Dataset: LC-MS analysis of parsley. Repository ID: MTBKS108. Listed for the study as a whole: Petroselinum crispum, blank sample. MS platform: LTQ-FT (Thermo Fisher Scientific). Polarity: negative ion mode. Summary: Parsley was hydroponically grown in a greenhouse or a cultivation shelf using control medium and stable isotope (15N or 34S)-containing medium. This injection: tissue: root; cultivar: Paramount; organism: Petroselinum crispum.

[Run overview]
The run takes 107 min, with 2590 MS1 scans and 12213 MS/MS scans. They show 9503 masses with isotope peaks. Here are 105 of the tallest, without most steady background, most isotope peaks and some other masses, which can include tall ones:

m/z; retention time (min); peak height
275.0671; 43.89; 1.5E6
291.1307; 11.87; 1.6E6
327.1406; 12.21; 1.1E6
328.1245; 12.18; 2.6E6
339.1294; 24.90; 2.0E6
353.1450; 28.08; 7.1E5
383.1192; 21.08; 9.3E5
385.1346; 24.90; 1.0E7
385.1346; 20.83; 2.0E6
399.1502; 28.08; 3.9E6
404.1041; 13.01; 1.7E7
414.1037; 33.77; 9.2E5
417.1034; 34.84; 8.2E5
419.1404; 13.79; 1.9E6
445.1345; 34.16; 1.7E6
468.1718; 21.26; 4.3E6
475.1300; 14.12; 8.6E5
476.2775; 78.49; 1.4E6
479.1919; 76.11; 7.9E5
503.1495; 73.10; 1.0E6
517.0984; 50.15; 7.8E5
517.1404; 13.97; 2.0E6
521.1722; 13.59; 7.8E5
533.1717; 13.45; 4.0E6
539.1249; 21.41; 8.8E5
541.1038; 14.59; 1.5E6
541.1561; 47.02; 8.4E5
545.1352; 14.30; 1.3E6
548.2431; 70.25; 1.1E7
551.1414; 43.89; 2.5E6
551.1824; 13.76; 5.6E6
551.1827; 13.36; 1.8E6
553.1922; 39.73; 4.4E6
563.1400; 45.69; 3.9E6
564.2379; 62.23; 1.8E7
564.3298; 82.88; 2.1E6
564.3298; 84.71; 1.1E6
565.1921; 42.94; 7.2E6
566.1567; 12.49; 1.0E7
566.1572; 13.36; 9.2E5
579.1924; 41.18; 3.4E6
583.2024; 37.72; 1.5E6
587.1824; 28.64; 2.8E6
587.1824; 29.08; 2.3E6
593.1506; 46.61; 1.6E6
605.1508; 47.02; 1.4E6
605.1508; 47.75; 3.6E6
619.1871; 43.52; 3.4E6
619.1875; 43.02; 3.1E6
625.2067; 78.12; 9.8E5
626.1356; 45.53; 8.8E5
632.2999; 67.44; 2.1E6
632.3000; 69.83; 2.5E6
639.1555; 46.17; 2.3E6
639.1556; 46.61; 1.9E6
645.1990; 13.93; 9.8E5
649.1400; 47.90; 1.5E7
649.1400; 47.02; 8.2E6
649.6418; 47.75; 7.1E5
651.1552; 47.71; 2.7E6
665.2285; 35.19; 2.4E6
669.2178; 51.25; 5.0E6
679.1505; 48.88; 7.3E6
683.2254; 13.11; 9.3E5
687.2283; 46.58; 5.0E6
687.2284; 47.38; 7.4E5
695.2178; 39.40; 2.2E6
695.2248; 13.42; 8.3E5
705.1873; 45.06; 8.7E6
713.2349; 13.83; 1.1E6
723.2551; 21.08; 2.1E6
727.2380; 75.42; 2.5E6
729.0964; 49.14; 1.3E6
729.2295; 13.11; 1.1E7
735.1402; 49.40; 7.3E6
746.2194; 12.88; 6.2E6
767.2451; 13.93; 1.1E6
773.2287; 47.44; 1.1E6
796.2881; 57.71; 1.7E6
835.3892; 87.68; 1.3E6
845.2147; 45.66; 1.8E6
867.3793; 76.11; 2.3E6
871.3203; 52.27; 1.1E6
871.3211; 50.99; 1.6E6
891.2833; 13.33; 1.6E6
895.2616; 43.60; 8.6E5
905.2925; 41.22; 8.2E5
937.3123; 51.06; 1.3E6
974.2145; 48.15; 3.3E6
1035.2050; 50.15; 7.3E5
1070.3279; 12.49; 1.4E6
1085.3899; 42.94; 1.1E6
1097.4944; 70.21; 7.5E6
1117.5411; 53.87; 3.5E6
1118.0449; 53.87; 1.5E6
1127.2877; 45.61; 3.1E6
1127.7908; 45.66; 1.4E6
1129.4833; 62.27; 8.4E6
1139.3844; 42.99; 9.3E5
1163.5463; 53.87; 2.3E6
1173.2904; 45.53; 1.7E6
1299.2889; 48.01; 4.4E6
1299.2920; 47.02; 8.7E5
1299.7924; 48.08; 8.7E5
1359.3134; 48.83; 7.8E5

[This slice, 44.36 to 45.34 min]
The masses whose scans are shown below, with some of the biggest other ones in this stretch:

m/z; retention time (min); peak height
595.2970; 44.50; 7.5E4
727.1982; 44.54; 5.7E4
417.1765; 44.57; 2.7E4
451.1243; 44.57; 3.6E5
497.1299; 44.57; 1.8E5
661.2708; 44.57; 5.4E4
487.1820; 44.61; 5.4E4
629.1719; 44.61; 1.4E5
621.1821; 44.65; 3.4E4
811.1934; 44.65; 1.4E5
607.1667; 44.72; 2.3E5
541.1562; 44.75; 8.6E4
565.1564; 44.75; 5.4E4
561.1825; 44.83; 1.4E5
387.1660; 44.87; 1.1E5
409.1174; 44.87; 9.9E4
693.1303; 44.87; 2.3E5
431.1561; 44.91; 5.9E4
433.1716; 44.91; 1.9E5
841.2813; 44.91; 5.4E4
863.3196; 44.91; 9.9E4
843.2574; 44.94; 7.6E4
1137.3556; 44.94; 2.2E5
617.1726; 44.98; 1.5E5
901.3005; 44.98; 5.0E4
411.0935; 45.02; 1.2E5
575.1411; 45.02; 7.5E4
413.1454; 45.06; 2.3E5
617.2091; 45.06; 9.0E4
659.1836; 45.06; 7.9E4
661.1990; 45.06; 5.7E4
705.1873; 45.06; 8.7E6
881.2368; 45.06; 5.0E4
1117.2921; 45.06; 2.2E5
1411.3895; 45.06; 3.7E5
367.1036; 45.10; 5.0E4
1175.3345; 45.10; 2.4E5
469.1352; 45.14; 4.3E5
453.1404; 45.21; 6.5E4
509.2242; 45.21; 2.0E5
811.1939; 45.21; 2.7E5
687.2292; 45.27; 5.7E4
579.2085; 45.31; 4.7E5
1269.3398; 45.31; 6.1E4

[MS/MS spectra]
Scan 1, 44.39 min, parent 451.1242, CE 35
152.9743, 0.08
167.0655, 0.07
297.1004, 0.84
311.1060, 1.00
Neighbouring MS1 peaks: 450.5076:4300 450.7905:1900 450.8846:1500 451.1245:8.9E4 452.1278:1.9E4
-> Ion formula probably C21H23O11-. A better scan would help confirm this. Much of the strong signal is not assigned to this ion.

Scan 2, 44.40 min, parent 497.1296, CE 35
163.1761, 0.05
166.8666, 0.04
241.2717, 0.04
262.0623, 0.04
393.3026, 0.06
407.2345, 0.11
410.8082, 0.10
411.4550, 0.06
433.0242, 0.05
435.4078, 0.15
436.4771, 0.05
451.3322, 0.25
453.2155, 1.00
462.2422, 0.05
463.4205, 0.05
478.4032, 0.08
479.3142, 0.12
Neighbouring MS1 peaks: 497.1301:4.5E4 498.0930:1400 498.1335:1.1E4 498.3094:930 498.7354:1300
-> Ion formula probably C22H25O13-. This ion alone may not settle the call. Much of the strong signal is not assigned to this ion.

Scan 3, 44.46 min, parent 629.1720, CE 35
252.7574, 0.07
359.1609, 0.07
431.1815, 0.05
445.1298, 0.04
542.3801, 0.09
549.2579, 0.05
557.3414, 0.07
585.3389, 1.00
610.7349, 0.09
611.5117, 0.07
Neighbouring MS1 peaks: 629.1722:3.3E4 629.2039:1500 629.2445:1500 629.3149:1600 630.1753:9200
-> Ion formula probably C27H33O17-. Much of the strong signal is not assigned to this ion.

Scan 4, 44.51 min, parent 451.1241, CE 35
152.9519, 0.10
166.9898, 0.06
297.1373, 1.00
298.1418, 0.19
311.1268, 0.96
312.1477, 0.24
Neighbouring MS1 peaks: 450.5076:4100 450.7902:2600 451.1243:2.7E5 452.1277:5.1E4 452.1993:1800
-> Ion formula probably C21H23O11-. A better scan would help confirm this.

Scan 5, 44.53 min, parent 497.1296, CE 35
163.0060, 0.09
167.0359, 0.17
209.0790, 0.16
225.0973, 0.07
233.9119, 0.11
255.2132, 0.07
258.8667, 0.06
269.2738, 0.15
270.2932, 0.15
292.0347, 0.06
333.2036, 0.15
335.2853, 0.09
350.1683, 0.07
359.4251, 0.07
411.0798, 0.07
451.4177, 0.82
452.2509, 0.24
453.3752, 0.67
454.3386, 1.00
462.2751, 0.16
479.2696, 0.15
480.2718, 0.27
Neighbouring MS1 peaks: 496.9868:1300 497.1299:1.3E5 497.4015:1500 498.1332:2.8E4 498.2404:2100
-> Ion formula probably C22H25O13-. Much of the strong signal is not assigned to this ion.

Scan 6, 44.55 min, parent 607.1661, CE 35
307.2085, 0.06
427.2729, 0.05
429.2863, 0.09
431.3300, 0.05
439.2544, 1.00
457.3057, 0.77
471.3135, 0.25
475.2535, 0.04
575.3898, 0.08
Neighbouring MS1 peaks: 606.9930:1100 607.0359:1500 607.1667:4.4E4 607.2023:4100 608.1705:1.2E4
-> Ion formula probably C28H31O15-. Much of the strong signal is not assigned to this ion.

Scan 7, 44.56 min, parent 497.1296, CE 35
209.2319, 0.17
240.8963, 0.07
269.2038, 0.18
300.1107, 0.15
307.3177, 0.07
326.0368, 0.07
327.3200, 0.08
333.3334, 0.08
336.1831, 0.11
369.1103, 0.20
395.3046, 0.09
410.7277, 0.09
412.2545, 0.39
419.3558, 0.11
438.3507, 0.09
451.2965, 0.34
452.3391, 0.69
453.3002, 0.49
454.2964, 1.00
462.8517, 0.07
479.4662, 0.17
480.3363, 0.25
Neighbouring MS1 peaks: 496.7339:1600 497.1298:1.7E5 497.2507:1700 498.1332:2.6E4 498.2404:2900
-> Ion formula probably C22H25O13-. This ion alone may not settle the call. Much of the strong signal is not assigned to this ion.

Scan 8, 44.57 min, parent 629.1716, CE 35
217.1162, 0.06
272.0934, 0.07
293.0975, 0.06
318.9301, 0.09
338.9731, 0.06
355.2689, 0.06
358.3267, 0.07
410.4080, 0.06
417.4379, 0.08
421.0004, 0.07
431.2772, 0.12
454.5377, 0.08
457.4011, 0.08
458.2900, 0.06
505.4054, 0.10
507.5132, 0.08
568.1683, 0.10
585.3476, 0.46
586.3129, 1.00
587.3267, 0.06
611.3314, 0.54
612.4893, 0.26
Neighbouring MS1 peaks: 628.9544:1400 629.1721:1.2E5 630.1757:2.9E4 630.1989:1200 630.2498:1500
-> Ion formula probably C27H33O17-. A better scan would help confirm this. Much of the strong signal is not assigned to this ion.

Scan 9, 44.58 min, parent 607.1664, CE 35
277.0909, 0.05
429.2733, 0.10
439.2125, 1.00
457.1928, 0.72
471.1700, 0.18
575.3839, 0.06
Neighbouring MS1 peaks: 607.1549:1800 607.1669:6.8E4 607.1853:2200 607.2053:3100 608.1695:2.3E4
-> Ion formula probably C28H31O15-. A better scan would help confirm this.

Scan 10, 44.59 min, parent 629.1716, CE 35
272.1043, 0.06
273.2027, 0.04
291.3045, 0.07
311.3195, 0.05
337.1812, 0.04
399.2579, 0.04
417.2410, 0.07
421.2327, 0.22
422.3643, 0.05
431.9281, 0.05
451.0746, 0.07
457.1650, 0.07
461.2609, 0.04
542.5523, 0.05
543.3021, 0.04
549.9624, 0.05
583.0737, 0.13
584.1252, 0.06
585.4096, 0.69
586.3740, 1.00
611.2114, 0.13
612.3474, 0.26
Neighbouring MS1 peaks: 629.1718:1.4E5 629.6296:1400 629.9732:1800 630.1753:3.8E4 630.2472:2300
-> Ion formula probably C27H33O17-. A better scan would help confirm this. Much of the strong signal is not assigned to this ion.

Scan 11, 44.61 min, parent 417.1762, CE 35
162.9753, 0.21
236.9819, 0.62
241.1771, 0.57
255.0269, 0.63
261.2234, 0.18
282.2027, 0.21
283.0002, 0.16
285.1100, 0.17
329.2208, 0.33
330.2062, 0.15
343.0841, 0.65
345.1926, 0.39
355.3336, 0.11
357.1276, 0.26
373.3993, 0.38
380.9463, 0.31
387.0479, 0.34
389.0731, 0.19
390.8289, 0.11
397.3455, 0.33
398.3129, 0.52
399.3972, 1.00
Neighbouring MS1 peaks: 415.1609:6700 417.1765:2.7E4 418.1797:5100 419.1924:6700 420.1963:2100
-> Ion formula probably C19H29O10-. Much of the strong signal is not assigned to this ion.

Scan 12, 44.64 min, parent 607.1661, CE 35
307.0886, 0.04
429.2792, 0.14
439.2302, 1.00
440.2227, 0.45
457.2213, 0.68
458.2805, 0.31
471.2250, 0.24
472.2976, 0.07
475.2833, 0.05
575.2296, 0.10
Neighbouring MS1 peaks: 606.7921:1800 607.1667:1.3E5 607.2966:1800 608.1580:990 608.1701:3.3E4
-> Ion formula probably C28H31O15-. A better scan would help confirm this. Much of the strong signal is not assigned to this ion.

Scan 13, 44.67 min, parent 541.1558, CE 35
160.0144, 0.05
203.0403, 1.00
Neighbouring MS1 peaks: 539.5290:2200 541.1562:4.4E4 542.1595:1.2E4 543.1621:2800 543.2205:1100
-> Ion formula probably C24H29O14-.

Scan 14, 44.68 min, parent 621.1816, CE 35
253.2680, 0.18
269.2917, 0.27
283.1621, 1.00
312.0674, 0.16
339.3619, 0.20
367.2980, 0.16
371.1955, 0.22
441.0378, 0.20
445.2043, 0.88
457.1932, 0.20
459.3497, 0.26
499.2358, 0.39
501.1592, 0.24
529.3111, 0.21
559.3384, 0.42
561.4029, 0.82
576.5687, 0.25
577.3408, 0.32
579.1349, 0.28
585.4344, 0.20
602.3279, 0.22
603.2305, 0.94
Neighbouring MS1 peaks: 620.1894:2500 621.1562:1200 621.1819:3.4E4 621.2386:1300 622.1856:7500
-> Neutral losses: C3H6 to 579.1349.

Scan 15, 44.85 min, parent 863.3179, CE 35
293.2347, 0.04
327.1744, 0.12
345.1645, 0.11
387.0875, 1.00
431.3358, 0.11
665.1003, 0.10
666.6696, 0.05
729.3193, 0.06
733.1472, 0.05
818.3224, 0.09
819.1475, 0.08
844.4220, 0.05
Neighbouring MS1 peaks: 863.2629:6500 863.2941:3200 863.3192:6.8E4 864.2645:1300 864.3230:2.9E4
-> Ion formula probably C38H55O22-.
Assigned peaks:
387.0875 C23H15O6-
345.1645 C27H21-
327.1744 C24H23O-
293.2347 C15H33O5-

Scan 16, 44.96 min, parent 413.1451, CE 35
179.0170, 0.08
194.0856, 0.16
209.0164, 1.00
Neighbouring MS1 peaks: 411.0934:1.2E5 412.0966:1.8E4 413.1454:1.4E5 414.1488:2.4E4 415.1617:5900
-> Ranked ion formulas (unconfirmed): C23H26ClN2OS- 0.26.

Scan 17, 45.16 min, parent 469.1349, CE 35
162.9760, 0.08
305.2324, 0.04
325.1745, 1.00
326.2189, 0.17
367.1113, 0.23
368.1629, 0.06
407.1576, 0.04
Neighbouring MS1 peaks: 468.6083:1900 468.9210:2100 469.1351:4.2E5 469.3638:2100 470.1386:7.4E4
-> Ion formula C21H25O12-; adduct and structure open. A better scan would help confirm this. Much of the strong signal is not assigned to this ion.

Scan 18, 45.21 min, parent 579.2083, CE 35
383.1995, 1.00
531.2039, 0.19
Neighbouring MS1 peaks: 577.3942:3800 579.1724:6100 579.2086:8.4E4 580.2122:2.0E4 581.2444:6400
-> Ion formula probably C28H35O13-. A better scan would help confirm this.

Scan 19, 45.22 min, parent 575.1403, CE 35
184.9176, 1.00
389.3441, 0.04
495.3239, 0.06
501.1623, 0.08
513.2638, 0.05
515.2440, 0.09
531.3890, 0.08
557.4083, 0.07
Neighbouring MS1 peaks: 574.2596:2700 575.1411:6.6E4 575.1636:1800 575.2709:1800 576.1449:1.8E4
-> Ion formula probably C27H27O14-. Much of the strong signal is not assigned to this ion.

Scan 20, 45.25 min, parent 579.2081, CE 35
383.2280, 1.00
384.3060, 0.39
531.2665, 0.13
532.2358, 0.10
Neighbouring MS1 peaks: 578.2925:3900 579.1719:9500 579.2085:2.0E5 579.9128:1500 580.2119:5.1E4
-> Ion formula probably C28H35O13-. A better scan would help confirm this. Much of the strong signal is not assigned to this ion.

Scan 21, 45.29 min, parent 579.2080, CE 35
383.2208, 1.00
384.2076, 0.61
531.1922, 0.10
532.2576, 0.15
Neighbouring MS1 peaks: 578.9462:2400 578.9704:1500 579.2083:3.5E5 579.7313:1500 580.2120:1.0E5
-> Ion formula probably C28H35O13-. A better scan would help confirm this.

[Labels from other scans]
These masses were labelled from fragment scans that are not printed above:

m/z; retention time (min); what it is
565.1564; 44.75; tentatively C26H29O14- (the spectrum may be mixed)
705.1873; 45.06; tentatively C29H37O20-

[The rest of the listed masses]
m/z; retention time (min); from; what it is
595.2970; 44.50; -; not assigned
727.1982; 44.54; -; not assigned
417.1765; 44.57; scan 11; tentatively C19H29O10- (the spectrum may be mixed)
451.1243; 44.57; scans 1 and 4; tentatively C21H23O11- (the spectrum may be mixed)
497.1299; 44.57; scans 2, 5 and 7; tentatively C22H25O13- (the spectrum may be mixed)
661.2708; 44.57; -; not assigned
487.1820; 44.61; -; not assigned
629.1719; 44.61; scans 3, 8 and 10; tentatively C27H33O17- (the spectrum may be mixed)
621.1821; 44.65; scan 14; not assigned
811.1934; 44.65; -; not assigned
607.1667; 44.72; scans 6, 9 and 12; tentatively C28H31O15- (the spectrum may be mixed)
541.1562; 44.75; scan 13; tentatively C24H29O14-
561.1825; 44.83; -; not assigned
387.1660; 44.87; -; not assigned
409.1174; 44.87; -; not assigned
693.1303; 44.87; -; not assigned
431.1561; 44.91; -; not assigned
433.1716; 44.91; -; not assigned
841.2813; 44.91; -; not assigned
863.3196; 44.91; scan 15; tentatively C38H55O22-
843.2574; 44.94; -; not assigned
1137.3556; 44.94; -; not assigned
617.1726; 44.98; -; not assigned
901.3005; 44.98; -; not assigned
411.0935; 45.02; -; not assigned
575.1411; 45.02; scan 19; tentatively C27H27O14- (the spectrum may be mixed)
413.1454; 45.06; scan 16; not assigned
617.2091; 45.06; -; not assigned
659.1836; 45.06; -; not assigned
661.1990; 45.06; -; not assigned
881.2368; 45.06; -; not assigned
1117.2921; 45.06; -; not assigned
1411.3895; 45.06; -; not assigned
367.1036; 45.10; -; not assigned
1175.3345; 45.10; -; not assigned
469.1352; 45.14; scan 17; probably C21H25O12- (the spectrum may be mixed)
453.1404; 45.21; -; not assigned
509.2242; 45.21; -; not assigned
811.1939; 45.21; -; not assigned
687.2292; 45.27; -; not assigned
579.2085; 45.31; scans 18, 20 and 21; tentatively C28H35O13-
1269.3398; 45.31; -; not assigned